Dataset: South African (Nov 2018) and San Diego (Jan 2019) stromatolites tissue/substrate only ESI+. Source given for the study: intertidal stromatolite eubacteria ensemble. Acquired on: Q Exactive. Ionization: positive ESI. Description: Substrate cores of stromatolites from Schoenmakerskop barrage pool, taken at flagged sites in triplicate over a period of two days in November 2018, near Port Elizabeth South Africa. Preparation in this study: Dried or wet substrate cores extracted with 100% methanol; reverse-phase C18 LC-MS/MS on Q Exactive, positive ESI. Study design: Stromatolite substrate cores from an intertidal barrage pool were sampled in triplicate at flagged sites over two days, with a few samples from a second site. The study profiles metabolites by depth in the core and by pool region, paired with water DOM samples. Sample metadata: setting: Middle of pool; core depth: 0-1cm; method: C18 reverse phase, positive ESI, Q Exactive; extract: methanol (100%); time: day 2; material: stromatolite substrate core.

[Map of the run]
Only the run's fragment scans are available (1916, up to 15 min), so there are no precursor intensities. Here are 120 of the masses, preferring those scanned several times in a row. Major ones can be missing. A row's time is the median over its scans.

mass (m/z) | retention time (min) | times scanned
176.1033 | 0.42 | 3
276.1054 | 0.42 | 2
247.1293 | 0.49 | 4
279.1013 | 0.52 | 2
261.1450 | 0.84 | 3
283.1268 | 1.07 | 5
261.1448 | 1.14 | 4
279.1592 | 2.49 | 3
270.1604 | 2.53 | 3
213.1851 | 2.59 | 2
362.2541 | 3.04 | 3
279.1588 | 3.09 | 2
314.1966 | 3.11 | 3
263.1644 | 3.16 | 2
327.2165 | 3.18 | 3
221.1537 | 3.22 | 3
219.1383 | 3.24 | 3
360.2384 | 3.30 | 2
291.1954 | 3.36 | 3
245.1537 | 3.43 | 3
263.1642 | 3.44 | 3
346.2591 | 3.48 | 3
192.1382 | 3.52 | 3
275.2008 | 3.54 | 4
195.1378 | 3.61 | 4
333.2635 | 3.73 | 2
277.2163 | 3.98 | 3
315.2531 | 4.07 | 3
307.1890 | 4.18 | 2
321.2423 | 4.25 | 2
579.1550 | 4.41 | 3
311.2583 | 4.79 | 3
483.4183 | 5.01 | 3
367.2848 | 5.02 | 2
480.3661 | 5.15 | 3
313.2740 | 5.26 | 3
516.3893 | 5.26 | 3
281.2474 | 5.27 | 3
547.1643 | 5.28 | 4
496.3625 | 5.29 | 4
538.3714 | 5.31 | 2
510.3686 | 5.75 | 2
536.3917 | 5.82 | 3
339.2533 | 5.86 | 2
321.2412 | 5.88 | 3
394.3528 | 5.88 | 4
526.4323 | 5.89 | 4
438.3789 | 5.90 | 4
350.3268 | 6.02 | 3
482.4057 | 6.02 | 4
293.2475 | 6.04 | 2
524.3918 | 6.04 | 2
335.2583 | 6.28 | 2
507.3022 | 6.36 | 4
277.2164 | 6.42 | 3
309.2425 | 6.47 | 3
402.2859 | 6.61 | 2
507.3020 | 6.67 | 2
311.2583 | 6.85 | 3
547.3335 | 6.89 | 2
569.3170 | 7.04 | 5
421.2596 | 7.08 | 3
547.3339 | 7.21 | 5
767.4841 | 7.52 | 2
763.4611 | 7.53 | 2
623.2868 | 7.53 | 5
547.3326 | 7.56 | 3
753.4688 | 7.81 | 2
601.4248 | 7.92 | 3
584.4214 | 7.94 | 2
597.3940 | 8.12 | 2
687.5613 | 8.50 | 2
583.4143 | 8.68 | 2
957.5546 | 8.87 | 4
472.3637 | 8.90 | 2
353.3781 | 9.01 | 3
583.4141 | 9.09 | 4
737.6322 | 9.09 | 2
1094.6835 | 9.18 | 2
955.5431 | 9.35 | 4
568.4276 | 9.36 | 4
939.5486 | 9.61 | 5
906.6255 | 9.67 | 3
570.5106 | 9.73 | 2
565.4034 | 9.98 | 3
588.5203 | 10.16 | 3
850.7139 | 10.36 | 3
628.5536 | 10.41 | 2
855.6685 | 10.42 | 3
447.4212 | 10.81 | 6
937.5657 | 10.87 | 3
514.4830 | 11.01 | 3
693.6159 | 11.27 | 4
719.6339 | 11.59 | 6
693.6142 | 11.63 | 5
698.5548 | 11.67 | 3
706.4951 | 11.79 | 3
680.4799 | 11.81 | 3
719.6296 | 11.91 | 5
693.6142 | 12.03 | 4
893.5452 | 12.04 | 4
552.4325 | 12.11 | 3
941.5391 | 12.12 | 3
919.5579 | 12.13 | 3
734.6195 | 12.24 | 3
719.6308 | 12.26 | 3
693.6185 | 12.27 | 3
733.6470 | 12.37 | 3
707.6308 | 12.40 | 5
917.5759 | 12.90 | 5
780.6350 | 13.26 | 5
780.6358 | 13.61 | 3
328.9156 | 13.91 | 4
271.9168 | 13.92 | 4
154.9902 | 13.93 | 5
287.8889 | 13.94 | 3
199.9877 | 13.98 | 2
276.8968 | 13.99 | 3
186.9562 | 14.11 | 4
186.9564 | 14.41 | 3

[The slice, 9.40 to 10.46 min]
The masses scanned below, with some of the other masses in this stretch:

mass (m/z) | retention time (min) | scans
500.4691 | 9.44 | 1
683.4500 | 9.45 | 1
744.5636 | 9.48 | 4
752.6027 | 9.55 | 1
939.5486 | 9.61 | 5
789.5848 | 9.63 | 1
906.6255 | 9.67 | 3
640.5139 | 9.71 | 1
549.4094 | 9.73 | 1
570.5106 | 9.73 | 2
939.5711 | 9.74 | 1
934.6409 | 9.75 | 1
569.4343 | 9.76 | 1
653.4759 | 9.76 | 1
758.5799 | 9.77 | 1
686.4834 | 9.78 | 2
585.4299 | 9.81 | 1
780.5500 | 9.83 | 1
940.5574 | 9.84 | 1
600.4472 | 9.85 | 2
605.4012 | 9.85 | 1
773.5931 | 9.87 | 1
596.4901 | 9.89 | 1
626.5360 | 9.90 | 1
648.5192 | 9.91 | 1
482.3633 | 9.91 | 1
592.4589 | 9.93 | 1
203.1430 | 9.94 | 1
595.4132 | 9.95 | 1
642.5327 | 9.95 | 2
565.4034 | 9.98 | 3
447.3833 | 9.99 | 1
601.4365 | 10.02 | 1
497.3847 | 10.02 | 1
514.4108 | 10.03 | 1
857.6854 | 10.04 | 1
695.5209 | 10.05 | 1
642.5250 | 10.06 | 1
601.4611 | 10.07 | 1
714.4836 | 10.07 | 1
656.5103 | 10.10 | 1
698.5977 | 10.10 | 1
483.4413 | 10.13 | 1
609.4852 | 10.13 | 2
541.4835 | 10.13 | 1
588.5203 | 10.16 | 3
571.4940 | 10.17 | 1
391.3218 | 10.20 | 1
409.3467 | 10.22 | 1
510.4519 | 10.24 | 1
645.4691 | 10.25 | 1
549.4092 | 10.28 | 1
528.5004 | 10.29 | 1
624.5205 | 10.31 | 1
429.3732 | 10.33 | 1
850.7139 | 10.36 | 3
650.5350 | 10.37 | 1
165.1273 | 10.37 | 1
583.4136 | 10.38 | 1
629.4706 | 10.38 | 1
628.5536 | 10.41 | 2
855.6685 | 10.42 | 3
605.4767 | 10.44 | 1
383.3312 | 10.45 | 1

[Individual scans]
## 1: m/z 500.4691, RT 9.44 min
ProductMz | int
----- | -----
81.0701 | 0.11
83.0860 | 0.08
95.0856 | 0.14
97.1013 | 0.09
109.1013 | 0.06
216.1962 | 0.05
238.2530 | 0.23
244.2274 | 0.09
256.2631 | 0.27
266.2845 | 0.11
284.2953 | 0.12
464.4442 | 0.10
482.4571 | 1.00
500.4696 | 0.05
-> Tentatively the lipid Cer 30:0;O3 (C30H61NO4, [M+H]+).
Fragment ions:
- m/z 81.0701 C6H9+
- m/z 83.0860 C6H11+
- m/z 95.0856 C7H11+
- m/z 97.1013 C7H13+
- m/z 109.1013 C8H13+
- m/z 216.1962 C12H26NO2+
- m/z 238.2530 C16H32N+
- m/z 244.2274 C14H30NO2+
- m/z 256.2631 C16H34NO+
- m/z 266.2845 C18H36N+
- m/z 284.2953 C18H38NO+
- m/z 482.4571 C30H60NO3+
- m/z 500.4696 C30H62NO4+ precursor

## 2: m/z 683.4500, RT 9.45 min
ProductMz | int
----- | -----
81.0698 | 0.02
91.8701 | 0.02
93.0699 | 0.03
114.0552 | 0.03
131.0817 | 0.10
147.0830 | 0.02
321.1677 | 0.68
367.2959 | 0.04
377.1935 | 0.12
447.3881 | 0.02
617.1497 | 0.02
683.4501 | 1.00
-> Likely formula C39H64O8 ([M+Na]+, ion C39H64NaO8+). This ion alone may not settle the call.
Fragment ions:
- m/z 93.0699 C7H9+
- m/z 321.1677 C16H26NaO5+
- m/z 367.2959 C24H40NaO+
- m/z 377.1935 C19H30NaO6+
- m/z 683.4501 C39H64NaO8+ precursor

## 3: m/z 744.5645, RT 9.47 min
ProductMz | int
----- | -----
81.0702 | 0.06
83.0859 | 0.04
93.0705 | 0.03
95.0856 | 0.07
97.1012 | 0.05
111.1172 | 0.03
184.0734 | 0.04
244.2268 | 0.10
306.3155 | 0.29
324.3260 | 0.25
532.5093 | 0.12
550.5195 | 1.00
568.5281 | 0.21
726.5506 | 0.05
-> Likely formula C41H77NO10 ([M+H]+, ion C41H78NO10+). Likely class: Sphingolipids.
Chance of each structure for C41H77NO10 [M+H]+:
- CCCCCCCCCCCCC(O)C(=O)NC(COC1OC(C(=O)O)C(O)C(O)C1O)C(O)CCCCCCCCCC1CC1CCCCCC (50%)
- something else (50%)
Fragment ions:
- m/z 81.0702 C6H9+
- m/z 95.0856 C7H11+
- m/z 97.1012 C7H13+
- m/z 244.2268 C14H30NO2+
- m/z 306.3155 C21H40N+
- m/z 324.3260 C21H42NO+
- m/z 532.5093 C35H66NO2+
- m/z 550.5195 C35H68NO3+
- m/z 568.5281 C35H70NO4+
- m/z 726.5506 C41H76NO9+

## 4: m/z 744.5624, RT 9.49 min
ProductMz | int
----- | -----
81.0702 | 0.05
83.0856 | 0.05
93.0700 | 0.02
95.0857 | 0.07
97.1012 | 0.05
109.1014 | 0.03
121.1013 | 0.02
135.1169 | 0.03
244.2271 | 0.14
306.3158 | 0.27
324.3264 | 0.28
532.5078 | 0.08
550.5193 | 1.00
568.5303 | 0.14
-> Likely formula C41H77NO10 ([M+H]+, ion C41H78NO10+).
Chance of each structure for C41H77NO10 [M+H]+:
- CCCCCCCCCCCCC(O)C(=O)NC(COC1OC(C(=O)O)C(O)C(O)C1O)C(O)CCCCCCCCCC1CC1CCCCCC (50%)
- something else (50%)
Fragment ions:
- m/z 81.0702 C6H9+
- m/z 83.0856 C6H11+
- m/z 95.0857 C7H11+
- m/z 97.1012 C7H13+
- m/z 244.2271 C14H30NO2+
- m/z 306.3158 C21H40N+
- m/z 324.3264 C21H42NO+
- m/z 532.5078 C35H66NO2+
- m/z 550.5193 C35H68NO3+
- m/z 568.5303 C35H70NO4+

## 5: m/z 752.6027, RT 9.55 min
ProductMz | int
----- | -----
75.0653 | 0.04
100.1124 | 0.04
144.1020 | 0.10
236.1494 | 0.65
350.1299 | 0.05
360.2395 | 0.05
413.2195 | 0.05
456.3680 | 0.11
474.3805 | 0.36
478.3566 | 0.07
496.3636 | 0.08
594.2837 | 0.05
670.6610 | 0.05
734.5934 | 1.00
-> Best ion formula, uncertain: C44H82NO8+. This scan alone may not settle the call.
Fragment ions:
- m/z 144.1020 C7H14NO2+
- m/z 236.1494 C10H22NO5+
- m/z 360.2395 C18H34NO6+
- m/z 456.3680 C26H50NO5+
- m/z 474.3805 C26H52NO6+
- m/z 496.3636 C28H50NO6+
- m/z 734.5934 C44H80NO7+

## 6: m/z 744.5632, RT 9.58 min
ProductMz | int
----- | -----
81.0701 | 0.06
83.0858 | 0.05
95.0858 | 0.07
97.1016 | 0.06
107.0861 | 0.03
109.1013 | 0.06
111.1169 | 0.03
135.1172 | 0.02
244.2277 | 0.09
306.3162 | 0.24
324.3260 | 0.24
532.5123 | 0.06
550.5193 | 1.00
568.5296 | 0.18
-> Likely formula C41H77NO10 ([M+H]+, ion C41H78NO10+). Likely class: Sphingolipids.
Chance of each structure for C41H77NO10 [M+H]+:
- CCCCCCCCCCCCC(O)C(=O)NC(COC1OC(C(=O)O)C(O)C(O)C1O)C(O)CCCCCCCCCC1CC1CCCCCC (50%)
- something else (50%)
Fragment ions:
- m/z 81.0701 C6H9+
- m/z 83.0858 C6H11+
- m/z 95.0858 C7H11+
- m/z 97.1016 C7H13+
- m/z 109.1013 C8H13+
- m/z 244.2277 C14H30NO2+
- m/z 306.3162 C21H40N+
- m/z 324.3260 C21H42NO+
- m/z 550.5193 C35H68NO3+
- m/z 568.5296 C35H70NO4+

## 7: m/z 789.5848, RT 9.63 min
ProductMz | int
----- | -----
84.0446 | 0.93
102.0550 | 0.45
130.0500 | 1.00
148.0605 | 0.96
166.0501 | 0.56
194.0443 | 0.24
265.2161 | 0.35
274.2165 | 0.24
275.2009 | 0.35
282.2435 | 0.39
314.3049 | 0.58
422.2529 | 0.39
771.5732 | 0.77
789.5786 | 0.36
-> Neutral losses: H2O to 771.5732. Low-mass fragments fit 148.0605 C5H10NO4+, 130.0500 C5H8NO3+, 102.0550 C4H8NO2+, 84.0446 C4H6NO+. No formula scored well. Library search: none.

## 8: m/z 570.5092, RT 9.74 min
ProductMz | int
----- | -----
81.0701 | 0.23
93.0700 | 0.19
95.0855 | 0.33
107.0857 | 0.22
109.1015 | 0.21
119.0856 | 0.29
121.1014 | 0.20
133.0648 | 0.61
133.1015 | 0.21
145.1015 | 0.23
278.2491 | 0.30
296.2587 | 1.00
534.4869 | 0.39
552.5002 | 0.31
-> Ion formula C34H68NO5+; adduct and structure open.
Fragment ions:
- m/z 81.0701 C6H9+
- m/z 93.0700 C7H9+
- m/z 95.0855 C7H11+
- m/z 107.0857 C8H11+
- m/z 109.1015 C8H13+
- m/z 119.0856 C9H11+
- m/z 133.0648 C9H9O+
- m/z 133.1015 C10H13+
- m/z 145.1015 C11H13+
- m/z 278.2491 C18H32NO+
- m/z 296.2587 C18H34NO2+
- m/z 534.4869 C34H64NO3+
- m/z 552.5002 C34H66NO4+

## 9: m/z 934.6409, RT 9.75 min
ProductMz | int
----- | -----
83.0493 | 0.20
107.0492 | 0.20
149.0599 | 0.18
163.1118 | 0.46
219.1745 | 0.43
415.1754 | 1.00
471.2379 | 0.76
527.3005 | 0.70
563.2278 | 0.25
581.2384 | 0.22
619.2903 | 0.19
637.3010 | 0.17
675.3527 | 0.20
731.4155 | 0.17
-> [M+NH4]+ of C56H84O10, probably CC(C)(C)c1cc(CCC(=O)OCC(CO)(COC(=O)CCc2cc(C(C)(C)C)c(O)c(C(C)(C)C)c2)COC(=O)CCc2cc(C(C)(C)C)c(O)c(C(C)(C)C)c2)cc(C(C)(C)C)c1O.
Chance of each structure for C56H84O10 [M+NH4]+:
- CC(C)(C)c1cc(CCC(=O)OCC(CO)(COC(=O)CCc2cc(C(C)(C)C)c(O)c(C(C)(C)C)c2)COC(=O)CCc2cc(C(C)(C)C)c(O)c(C(C)(C)C)c2)cc(C(C)(C)C)c1O (75%)
- something else (25%)
Fragment ions:
- m/z 83.0493 C5H7O+
- m/z 107.0492 C7H7O+ hydroxybenzyl
- m/z 149.0599 C9H9O2+
- m/z 163.1118 C11H15O+
- m/z 219.1745 C15H23O+
- m/z 415.1754 C23H27O7+
- m/z 471.2379 C27H35O7+
- m/z 527.3005 C31H43O7+
- m/z 581.2384 C32H37O10+
- m/z 637.3010 C36H45O10+

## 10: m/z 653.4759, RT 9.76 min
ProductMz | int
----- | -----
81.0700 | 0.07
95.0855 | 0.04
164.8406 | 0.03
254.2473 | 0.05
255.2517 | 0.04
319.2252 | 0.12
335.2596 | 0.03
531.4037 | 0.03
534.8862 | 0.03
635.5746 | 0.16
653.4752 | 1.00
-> Best ion formula, uncertain: C39H66NaO6+. This ion alone may not settle the call.

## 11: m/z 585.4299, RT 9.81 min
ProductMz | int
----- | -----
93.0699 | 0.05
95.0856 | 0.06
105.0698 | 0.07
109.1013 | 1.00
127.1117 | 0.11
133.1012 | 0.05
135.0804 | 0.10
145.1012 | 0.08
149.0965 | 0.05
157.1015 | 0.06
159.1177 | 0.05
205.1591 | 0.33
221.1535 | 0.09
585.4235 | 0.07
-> Ion formula C40H57O3+; adduct and structure open. Likely class: Prenol lipids.
Fragment ions:
- m/z 93.0699 C7H9+
- m/z 95.0856 C7H11+
- m/z 105.0698 C8H9+
- m/z 109.1013 C8H13+
- m/z 127.1117 C8H15O+
- m/z 133.1012 C10H13+
- m/z 135.0804 C9H11O+
- m/z 145.1012 C11H13+
- m/z 149.0965 C10H13O+
- m/z 157.1015 C12H13+
- m/z 159.1177 C12H15+
- m/z 205.1591 C14H21O+
- m/z 221.1535 C14H21O2+
- m/z 585.4235 C40H57O3+ precursor

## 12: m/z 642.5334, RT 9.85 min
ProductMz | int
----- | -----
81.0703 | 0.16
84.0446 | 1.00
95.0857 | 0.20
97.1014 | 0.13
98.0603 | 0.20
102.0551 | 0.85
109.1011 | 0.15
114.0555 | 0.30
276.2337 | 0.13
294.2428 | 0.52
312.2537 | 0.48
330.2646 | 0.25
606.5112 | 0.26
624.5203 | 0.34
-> Ion formula C37H72NO7+; adduct and structure open.
Fragment ions:
- m/z 81.0703 C6H9+
- m/z 84.0446 C4H6NO+
- m/z 95.0857 C7H11+
- m/z 97.1014 C7H13+
- m/z 98.0603 C5H8NO+
- m/z 102.0551 C4H8NO2+
- m/z 109.1011 C8H13+
- m/z 114.0555 C5H8NO2+
- m/z 294.2428 C18H32NO2+
- m/z 312.2537 C18H34NO3+
- m/z 330.2646 C18H36NO4+
- m/z 606.5112 C37H68NO5+
- m/z 624.5203 C37H70NO6+

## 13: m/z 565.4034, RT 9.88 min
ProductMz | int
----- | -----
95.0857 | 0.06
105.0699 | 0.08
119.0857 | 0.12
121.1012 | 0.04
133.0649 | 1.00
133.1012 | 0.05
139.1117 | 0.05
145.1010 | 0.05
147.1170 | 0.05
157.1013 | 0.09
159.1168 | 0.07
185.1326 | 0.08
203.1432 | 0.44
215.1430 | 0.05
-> Level 2: Canthaxanthin (Euglenanone) | C40H52O2 | [M+H]+ | CC(C=CC=C(C)C=CC1=C(C)C(=O)CCC1(C)C)=CC=CC=C(C)C=CC=C(C)C=CC1=C(C)C(=O)CCC1(C)C. Compound class: Prenol lipids.
Fragment ions:
- m/z 95.0857 C7H11+
- m/z 105.0699 C8H9+
- m/z 119.0857 C9H11+
- m/z 133.0649 C9H9O+
- m/z 133.1012 C10H13+
- m/z 139.1117 C9H15O+
- m/z 145.1010 C11H13+
- m/z 147.1170 C11H15+
- m/z 157.1013 C12H13+
- m/z 159.1168 C12H15+
- m/z 185.1326 C14H17+
- m/z 203.1432 C14H19O+
- m/z 215.1430 C15H19O+

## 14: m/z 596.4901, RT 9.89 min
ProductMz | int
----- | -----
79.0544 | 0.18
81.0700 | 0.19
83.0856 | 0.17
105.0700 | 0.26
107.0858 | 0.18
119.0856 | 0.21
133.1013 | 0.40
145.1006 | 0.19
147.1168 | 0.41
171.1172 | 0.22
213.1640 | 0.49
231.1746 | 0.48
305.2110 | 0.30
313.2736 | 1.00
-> Candidate ion formulas, none certain: C35H66NO6+, score 0.67. If right, neutral C35H62O6, [M+NH4]+. If C35H66NO6+: assigned product ions: 313.2736 C19H37O3+, 305.2110 C19H29O3+, 231.1746 C16H23O+, 213.1640 C16H21+, 171.1172 C13H15+, 147.1168 C11H15+, 145.1006 C11H13+, 133.1013 C10H13+, 119.0856 C9H11+, 107.0858 C8H11+, 105.0700 C8H9+, 83.0856 C6H11+, 81.0700 C6H9+, 79.0544 C6H7+. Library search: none.

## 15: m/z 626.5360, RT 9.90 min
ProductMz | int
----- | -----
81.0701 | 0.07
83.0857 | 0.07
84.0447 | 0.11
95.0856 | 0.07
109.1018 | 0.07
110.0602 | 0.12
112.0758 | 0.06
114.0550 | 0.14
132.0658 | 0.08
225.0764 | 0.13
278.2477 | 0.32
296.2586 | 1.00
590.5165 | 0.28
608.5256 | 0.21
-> Tentatively the lipid Cer 37:2;O5 (C37H71NO6, [M+H]+).
Fragment ions:
- m/z 81.0701 C6H9+
- m/z 83.0857 C6H11+
- m/z 84.0447 C4H6NO+
- m/z 95.0856 C7H11+
- m/z 109.1018 C8H13+
- m/z 110.0602 C6H8NO+
- m/z 112.0758 C6H10NO+
- m/z 114.0550 C5H8NO2+
- m/z 132.0658 C5H10NO3+
- m/z 225.0764 C11H13O5+
- m/z 278.2477 C18H32NO+
- m/z 296.2586 C18H34NO2+
- m/z 590.5165 C37H68NO4+
- m/z 608.5256 C37H70NO5+

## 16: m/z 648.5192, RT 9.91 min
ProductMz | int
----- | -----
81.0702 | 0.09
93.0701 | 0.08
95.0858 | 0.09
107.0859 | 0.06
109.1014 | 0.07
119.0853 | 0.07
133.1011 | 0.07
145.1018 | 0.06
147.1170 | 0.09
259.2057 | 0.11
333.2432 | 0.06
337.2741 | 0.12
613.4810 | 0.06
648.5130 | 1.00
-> Comes out with scan 15, and the two masses fit one molecule, C37H71NO6, as [M+H]+ there and [M+Na]+ here. Without that clue: Neutral losses: H2O + NH3 to 613.4810. Candidate ion formulas, none certain: C39H70NO6+, score 0.79. If C39H70NO6+: fragments: 613.4810 C39H65O5+, 337.2741 C21H37O3+, 333.2432 C21H33O3+, 259.2057 C18H27O+, 147.1170 C11H15+, 145.1018 C11H13+, 133.1011 C10H13+, 119.0853 C9H11+, 109.1014 C8H13+, 107.0859 C8H11+, 95.0858 C7H11+, 93.0701 C7H9+, 81.0702 C6H9+. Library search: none.

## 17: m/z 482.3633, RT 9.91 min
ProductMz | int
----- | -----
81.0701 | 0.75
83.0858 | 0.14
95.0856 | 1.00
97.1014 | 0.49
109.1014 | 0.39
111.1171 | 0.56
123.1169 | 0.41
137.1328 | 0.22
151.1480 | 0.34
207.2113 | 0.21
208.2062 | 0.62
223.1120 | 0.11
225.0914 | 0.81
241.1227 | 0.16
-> Ion formula C31H48NO3+; adduct and structure open.
Fragment ions:
- m/z 81.0701 C6H9+
- m/z 83.0858 C6H11+
- m/z 95.0856 C7H11+
- m/z 97.1014 C7H13+
- m/z 109.1014 C8H13+
- m/z 111.1171 C8H15+
- m/z 123.1169 C9H15+
- m/z 137.1328 C10H17+
- m/z 151.1480 C11H19+
- m/z 207.2113 C15H27+
- m/z 208.2062 C14H26N+
- m/z 223.1120 C16H15O+
- m/z 225.0914 C15H13O2+
- m/z 241.1227 C16H17O2+

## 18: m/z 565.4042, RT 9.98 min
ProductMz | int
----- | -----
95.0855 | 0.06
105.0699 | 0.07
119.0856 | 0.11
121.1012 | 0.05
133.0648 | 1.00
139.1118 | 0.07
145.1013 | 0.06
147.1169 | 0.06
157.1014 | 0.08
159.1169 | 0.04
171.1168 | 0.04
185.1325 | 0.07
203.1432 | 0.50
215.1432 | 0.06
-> [M+H]+, C40H52O2, CC(C=CC=C(C)C=CC1=C(C)C(=O)CCC1(C)C)=CC=CC=C(C)C=CC=C(C)C=CC1=C(C)C(=O)CCC1(C)C, Canthaxanthin (Euglenanone) [level 2]. (Prenol lipids).
Fragment ions:
- m/z 95.0855 C7H11+
- m/z 105.0699 C8H9+
- m/z 119.0856 C9H11+
- m/z 133.0648 C9H9O+
- m/z 139.1118 C9H15O+
- m/z 145.1013 C11H13+
- m/z 147.1169 C11H15+
- m/z 157.1014 C12H13+
- m/z 159.1169 C12H15+
- m/z 171.1168 C13H15+
- m/z 185.1325 C14H17+
- m/z 203.1432 C14H19O+
- m/z 215.1432 C15H19O+

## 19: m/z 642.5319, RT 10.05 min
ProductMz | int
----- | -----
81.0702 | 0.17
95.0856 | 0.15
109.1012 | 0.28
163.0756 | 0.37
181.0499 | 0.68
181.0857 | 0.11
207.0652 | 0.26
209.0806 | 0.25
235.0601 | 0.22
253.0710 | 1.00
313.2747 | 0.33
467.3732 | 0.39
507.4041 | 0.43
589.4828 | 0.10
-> Best ion formula, uncertain: C37H72NO7+. This scan alone may not settle the call.
Fragment ions:
- m/z 81.0702 C6H9+
- m/z 95.0856 C7H11+
- m/z 109.1012 C8H13+
- m/z 163.0756 C10H11O2+
- m/z 181.0499 C9H9O4+
- m/z 181.0857 C10H13O3+
- m/z 207.0652 C11H11O4+
- m/z 209.0806 C11H13O4+
- m/z 313.2747 C19H37O3+
- m/z 467.3732 C28H51O5+
- m/z 589.4828 C37H65O5+

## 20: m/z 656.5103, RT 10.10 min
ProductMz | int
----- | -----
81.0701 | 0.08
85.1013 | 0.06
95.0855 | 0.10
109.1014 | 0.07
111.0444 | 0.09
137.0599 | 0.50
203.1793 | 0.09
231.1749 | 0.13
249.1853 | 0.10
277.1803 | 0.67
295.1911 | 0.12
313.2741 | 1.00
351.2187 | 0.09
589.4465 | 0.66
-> Likely formula C37H66O8 ([M+NH4]+, ion C37H70NO8+).
Fragment ions:
- m/z 81.0701 C6H9+
- m/z 85.1013 C6H13+
- m/z 95.0855 C7H11+
- m/z 109.1014 C8H13+
- m/z 111.0444 C6H7O2+
- m/z 137.0599 C8H9O2+
- m/z 203.1793 C15H23+
- m/z 231.1749 C16H23O+
- m/z 249.1853 C16H25O2+
- m/z 277.1803 C17H25O3+
- m/z 295.1911 C17H27O4+
- m/z 313.2741 C19H37O3+
- m/z 589.4465 C36H61O6+

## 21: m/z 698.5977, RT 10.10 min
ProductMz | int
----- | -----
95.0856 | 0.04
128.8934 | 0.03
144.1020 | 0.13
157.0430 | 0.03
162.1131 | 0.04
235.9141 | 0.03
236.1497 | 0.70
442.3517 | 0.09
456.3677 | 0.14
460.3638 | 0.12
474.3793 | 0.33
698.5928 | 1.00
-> Low-mass fragments fit 162.1131 C7H16NO3+, 144.1020 C7H14NO2+, 95.0856 C7H11+. No formula scored well. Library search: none.

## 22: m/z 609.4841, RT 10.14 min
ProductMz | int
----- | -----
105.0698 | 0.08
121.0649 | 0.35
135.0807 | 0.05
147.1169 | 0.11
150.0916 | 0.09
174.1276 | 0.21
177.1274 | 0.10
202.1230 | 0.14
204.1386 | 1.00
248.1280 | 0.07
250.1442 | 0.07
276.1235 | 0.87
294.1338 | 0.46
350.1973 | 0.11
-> Formula only (level 4): ion C35H65N2O6+; adduct uncertain.
Fragment ions:
- m/z 105.0698 C8H9+
- m/z 121.0649 C8H9O+
- m/z 135.0807 C9H11O+
- m/z 147.1169 C11H15+
- m/z 150.0916 C9H12NO+
- m/z 174.1276 C12H16N+
- m/z 177.1274 C12H17O+
- m/z 202.1230 C13H16NO+
- m/z 204.1386 C13H18NO+
- m/z 248.1280 C14H18NO3+
- m/z 250.1442 C14H20NO3+
- m/z 276.1235 C15H18NO4+
- m/z 294.1338 C15H20NO5+

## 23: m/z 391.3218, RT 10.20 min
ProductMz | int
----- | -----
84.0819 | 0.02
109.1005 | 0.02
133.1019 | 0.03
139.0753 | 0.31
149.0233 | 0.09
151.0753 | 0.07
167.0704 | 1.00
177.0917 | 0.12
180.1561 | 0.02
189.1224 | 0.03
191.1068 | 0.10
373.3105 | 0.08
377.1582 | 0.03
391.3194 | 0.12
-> Ion formula C25H43O3+; adduct and structure open.
Fragment ions:
- m/z 139.0753 C8H11O2+
- m/z 151.0753 C9H11O2+
- m/z 167.0704 C9H11O3+
- m/z 177.0917 C11H13O2+
- m/z 191.1068 C12H15O2+
- m/z 373.3105 C25H41O2+
- m/z 391.3194 C25H43O3+ precursor

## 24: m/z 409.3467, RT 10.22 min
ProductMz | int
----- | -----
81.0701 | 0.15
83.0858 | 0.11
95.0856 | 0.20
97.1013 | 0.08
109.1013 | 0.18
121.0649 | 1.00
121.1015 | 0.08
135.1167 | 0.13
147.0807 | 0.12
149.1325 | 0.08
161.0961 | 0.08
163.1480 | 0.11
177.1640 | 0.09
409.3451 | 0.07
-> Ion formula C29H45O+; adduct and structure open.
Fragment ions:
- m/z 81.0701 C6H9+
- m/z 83.0858 C6H11+
- m/z 95.0856 C7H11+
- m/z 97.1013 C7H13+
- m/z 109.1013 C8H13+
- m/z 121.0649 C8H9O+
- m/z 135.1167 C10H15+
- m/z 147.0807 C10H11O+
- m/z 149.1325 C11H17+
- m/z 161.0961 C11H13O+
- m/z 163.1480 C12H19+
- m/z 177.1640 C13H21+
- m/z 409.3451 C29H45O+ precursor

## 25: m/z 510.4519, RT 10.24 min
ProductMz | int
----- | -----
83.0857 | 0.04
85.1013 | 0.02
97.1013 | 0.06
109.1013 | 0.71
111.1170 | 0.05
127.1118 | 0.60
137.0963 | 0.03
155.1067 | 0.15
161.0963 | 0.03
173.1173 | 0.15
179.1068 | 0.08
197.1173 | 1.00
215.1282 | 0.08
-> Formula only (level 4): ion C31H60NO4+; adduct uncertain.
Fragment ions:
- m/z 97.1013 C7H13+
- m/z 109.1013 C8H13+
- m/z 111.1170 C8H15+
- m/z 127.1118 C8H15O+
- m/z 155.1067 C9H15O2+
- m/z 173.1173 C9H17O3+
- m/z 179.1068 C11H15O2+
- m/z 197.1173 C11H17O3+
- m/z 215.1282 C11H19O4+

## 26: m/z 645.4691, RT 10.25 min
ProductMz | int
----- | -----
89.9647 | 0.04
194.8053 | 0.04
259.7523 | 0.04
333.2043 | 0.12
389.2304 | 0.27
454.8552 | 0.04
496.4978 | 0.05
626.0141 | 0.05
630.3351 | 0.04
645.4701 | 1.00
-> Likely formula C37H66O7 ([M+Na]+, ion C37H66NaO7+).
Chance of each structure for C37H66O7 [M+Na]+:
- Bullatacin, CCCCCCCCCCC(O)C1CCC(C2CCC(C(O)CCCCCCCCCCC(O)CC3=CC(C)OC3=O)O2)O1 (19%)
- something else (81%)
Fragment ions:
- m/z 333.2043 C18H30NaO4+
- m/z 389.2304 C21H34NaO5+
- m/z 645.4701 C37H66NaO7+ precursor

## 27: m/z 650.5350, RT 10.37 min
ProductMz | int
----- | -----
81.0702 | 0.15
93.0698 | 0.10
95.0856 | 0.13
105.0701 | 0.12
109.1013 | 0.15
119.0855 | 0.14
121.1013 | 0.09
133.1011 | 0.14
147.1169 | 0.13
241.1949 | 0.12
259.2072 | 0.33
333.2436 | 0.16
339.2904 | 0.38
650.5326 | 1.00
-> Tentatively the lipid Cer 37:1;O5 (C37H73NO6, [M+Na]+). This ion alone may not settle the call.
Fragment ions:
- m/z 81.0702 C6H9+
- m/z 93.0698 C7H9+
- m/z 95.0856 C7H11+
- m/z 105.0701 C8H9+
- m/z 109.1013 C8H13+
- m/z 119.0855 C9H11+
- m/z 133.1011 C10H13+
- m/z 147.1169 C11H15+
- m/z 241.1949 C18H25+
- m/z 333.2436 C21H33O3+
- m/z 339.2904 C21H39O3+
- m/z 650.5326 C37H73NNaO6+ precursor

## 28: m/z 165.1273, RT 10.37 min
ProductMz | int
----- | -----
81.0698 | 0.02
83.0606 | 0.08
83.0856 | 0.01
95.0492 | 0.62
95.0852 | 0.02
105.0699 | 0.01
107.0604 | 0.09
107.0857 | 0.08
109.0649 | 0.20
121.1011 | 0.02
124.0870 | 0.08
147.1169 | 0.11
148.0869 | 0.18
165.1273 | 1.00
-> Ion formula C11H17O+; adduct and structure open.
Fragment ions:
- m/z 95.0492 C6H7O+
- m/z 107.0857 C8H11+
- m/z 109.0649 C7H9O+
- m/z 147.1169 C11H15+
- m/z 165.1273 C11H17O+ precursor

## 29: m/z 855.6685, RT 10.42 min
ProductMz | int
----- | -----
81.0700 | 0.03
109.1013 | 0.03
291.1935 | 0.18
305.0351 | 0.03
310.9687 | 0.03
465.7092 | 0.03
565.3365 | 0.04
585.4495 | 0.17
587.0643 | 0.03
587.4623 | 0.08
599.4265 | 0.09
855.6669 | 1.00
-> Best ion formula, uncertain: C51H92NaO8+.
Fragment ions:
- m/z 81.0700 C6H9+
- m/z 109.1013 C8H13+
- m/z 291.1935 C16H28NaO3+
- m/z 599.4265 C35H60NaO6+
- m/z 855.6669 C51H92NaO8+ precursor

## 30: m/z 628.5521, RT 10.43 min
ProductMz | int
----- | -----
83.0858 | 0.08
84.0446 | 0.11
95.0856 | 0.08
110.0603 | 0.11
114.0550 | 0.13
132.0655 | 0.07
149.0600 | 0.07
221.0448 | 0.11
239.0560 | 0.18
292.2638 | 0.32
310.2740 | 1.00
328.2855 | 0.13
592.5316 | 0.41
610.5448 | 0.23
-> Elutes with scan 27, and the two masses fit one molecule, C37H73NO6, as [M+Na]+ there and [M+H]+ here. That would make the ion C37H74NO6+.
Fragment ions:
- m/z 83.0858 C6H11+
- m/z 84.0446 C4H6NO+
- m/z 95.0856 C7H11+
- m/z 110.0603 C6H8NO+
- m/z 114.0550 C5H8NO2+
- m/z 132.0655 C5H10NO3+
- m/z 149.0600 C9H9O2+
- m/z 292.2638 C19H34NO+
- m/z 310.2740 C19H36NO2+
- m/z 328.2855 C19H38NO3+
- m/z 592.5316 C37H70NO4+

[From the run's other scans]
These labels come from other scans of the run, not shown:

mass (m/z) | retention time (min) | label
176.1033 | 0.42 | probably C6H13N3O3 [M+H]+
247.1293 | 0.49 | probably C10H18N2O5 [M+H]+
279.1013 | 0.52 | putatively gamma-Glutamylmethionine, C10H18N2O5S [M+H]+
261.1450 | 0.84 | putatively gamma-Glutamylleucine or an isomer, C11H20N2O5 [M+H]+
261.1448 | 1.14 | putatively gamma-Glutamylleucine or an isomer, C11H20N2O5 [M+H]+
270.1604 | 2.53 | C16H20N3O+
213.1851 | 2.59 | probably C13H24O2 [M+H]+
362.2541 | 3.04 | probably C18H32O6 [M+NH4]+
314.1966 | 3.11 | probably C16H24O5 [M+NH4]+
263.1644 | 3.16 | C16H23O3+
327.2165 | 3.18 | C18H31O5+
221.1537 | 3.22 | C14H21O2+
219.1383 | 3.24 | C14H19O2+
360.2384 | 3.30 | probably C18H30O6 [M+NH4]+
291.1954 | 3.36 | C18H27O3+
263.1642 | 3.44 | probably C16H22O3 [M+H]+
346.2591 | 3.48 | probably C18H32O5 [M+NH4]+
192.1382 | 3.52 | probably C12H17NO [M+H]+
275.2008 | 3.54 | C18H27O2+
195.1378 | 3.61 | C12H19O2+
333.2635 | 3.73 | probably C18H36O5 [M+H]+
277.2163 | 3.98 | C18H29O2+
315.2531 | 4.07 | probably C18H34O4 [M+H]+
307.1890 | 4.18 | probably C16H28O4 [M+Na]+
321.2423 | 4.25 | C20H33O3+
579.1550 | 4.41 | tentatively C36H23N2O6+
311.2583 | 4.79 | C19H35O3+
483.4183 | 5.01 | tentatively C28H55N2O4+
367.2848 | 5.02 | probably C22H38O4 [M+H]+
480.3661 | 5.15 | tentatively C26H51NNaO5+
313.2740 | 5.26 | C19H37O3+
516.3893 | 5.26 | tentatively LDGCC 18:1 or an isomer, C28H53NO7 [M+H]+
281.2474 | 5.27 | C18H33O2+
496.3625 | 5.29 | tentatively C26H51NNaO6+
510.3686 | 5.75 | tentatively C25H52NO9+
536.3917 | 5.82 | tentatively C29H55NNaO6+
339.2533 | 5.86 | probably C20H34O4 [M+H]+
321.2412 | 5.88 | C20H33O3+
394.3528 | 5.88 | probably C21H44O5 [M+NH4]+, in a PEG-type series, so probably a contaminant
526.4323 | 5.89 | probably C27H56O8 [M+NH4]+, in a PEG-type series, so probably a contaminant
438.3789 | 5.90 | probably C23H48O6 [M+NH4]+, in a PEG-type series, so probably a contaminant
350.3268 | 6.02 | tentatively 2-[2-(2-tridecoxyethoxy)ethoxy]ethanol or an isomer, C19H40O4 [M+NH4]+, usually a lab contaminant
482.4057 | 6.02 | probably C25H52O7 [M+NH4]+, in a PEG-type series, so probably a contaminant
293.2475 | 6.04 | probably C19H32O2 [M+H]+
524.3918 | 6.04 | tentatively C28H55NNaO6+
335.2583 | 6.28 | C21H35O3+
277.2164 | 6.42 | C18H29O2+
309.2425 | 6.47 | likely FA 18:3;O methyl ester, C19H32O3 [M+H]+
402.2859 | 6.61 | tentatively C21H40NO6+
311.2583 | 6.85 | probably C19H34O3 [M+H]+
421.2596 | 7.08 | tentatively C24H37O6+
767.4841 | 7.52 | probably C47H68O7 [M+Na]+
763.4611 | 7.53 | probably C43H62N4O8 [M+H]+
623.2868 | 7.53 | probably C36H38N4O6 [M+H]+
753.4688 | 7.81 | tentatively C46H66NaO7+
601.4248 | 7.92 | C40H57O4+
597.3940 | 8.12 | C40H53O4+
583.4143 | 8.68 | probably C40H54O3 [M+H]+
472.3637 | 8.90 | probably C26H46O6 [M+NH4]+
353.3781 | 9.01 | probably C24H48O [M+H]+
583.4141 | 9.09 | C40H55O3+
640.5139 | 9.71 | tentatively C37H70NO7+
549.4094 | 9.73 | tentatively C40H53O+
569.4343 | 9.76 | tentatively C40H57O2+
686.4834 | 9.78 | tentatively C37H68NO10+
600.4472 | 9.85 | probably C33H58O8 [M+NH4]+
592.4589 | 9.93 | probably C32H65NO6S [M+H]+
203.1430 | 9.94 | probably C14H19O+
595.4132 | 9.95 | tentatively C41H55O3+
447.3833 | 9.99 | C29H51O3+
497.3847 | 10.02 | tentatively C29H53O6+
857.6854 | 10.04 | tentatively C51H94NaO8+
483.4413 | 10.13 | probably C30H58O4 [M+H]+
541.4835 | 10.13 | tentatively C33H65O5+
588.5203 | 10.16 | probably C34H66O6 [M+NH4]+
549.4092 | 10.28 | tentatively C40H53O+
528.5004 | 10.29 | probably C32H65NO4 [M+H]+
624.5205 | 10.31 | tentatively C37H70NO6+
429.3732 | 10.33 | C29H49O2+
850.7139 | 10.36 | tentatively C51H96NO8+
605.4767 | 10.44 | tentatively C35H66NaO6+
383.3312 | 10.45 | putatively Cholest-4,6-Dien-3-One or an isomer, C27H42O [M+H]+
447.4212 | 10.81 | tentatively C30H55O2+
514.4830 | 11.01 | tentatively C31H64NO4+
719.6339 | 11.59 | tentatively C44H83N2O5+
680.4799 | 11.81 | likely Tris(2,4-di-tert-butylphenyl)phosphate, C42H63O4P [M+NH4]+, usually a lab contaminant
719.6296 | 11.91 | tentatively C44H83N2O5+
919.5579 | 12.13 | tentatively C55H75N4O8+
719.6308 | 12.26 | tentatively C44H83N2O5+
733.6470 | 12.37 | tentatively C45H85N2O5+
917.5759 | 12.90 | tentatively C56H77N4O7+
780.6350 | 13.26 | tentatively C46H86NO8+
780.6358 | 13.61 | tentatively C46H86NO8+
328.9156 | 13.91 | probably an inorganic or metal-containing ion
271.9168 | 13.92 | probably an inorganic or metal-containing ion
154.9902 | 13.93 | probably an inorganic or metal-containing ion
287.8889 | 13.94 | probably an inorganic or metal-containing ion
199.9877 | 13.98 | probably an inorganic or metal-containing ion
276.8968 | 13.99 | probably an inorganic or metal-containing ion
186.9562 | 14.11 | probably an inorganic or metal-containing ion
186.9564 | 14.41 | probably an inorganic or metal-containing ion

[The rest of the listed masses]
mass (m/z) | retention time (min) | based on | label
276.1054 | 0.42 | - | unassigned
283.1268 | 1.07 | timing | probably [M+Na]+ of the molecule that gives 261.1448 (putatively gamma-Glutamylleucine or an isomer)
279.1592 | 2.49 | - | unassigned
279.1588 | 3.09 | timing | probably [M+H-H2O]+ of the molecule that gives 314.1966 (C16H24O5)
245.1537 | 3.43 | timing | probably [M+H-H2O]+ of the molecule that gives 263.1642 (C16H22O3)
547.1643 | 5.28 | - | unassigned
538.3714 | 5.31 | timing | probably [M+Na]+ of the molecule that gives 516.3893 (tentatively LDGCC 18:1 or an isomer)
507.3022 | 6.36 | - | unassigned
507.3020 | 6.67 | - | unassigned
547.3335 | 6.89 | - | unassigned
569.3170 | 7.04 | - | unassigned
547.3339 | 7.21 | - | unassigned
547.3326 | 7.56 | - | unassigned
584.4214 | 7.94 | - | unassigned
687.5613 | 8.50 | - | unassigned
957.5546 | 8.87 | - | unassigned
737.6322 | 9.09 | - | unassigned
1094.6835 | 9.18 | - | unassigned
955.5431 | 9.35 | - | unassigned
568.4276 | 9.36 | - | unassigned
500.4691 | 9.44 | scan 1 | tentatively Cer 30:0;O3, C30H61NO4 [M+H]+
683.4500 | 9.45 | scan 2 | probably C39H64O8 [M+Na]+
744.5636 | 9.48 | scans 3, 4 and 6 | probably C41H77NO10 [M+H]+
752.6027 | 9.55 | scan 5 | tentatively C44H82NO8+
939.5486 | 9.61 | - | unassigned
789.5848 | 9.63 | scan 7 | unassigned
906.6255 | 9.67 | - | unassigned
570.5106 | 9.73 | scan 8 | C34H68NO5+
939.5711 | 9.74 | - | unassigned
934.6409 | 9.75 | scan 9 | likely CC(C)(C)c1cc(CCC(=O)OCC(CO)(COC(=O)CCc2cc(C(C)(C)C)c(O)c(C(C)(C)C)c2)COC(=O)CCc2cc(C(C)(C)C)c(O)c(C(C)(C)C)c2)cc(C(C)(C)C)c1O, C56H84O10 [M+NH4]+, usually a lab contaminant
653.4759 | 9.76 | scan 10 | tentatively C39H66NaO6+
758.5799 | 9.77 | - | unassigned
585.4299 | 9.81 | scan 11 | C40H57O3+
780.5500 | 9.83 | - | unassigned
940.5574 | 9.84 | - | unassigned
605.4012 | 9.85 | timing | probably [M+Na]+ of the molecule that gives 600.4472 (C33H58O8)
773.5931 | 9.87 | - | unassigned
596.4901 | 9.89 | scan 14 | unassigned
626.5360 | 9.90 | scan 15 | tentatively Cer 37:2;O5, C37H71NO6 [M+H]+
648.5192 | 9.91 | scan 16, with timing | probably [M+Na]+ of the molecule that gives 626.5360 (tentatively Cer 37:2;O5)
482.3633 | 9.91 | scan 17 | C31H48NO3+
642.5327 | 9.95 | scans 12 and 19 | C37H72NO7+
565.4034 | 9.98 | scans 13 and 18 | putatively Canthaxanthin (Euglenanone), C40H52O2 [M+H]+
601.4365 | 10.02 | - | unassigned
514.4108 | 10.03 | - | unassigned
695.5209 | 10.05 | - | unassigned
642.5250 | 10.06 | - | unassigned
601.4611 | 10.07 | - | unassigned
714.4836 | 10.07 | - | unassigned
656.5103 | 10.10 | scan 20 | probably C37H66O8 [M+NH4]+
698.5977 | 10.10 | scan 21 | unassigned
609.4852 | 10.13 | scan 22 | C35H65N2O6+
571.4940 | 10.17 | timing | probably [M+H]+ of the molecule that gives 588.5203 (C34H66O6)
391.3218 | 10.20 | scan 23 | C25H43O3+
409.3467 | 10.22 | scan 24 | C29H45O+
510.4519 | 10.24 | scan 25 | C31H60NO4+
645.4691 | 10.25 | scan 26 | probably C37H66O7 [M+Na]+
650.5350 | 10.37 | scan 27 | tentatively Cer 37:1;O5, C37H73NO6 [M+Na]+
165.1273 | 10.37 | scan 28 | C11H17O+
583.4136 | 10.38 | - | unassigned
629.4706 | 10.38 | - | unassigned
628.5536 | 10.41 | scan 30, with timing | probably [M+H]+ of the molecule that gives 650.5350 (tentatively Cer 37:1;O5)
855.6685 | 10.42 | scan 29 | tentatively C51H92NaO8+
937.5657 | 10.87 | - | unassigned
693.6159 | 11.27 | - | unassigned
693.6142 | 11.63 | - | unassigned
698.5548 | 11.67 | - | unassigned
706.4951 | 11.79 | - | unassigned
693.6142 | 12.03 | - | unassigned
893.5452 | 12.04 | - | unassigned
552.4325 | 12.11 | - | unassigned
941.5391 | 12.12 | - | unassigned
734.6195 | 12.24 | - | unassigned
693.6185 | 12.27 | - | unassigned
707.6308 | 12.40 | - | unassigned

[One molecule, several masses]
- At 1.14 min, 2 masses probably come from one molecule, putatively gamma-Glutamylleucine or an isomer (C11H20N2O5): 261.1448 [M+H]+ and 283.1268 [M+Na]+.
- At 3.11 min, 2 masses probably come from one molecule, C16H24O5: 314.1966 [M+NH4]+ and 279.1588 [M+H-H2O]+.
- At 3.44 min, 2 masses probably come from one molecule, C16H22O3: 263.1642 [M+H]+ and 245.1537 [M+H-H2O]+.
- At 5.26 min, 2 masses probably come from one molecule, tentatively LDGCC 18:1 or an isomer (C28H53NO7): 516.3893 [M+H]+ and 538.3714 [M+Na]+.
- At 9.85 min, 2 masses probably come from one molecule, C33H58O8: 600.4472 [M+NH4]+ and 605.4012 [M+Na]+.
- At 9.90 min, 2 masses probably come from one molecule, tentatively Cer 37:2;O5 (C37H71NO6): 626.5360 [M+H]+ and 648.5192 [M+Na]+.
- At 10.16 min, 2 masses probably come from one molecule, C34H66O6: 588.5203 [M+NH4]+ and 571.4940 [M+H]+.
- At 10.37 min, 2 masses probably come from one molecule, tentatively Cer 37:1;O5 (C37H73NO6): 650.5350 [M+Na]+ and 628.5536 [M+H]+.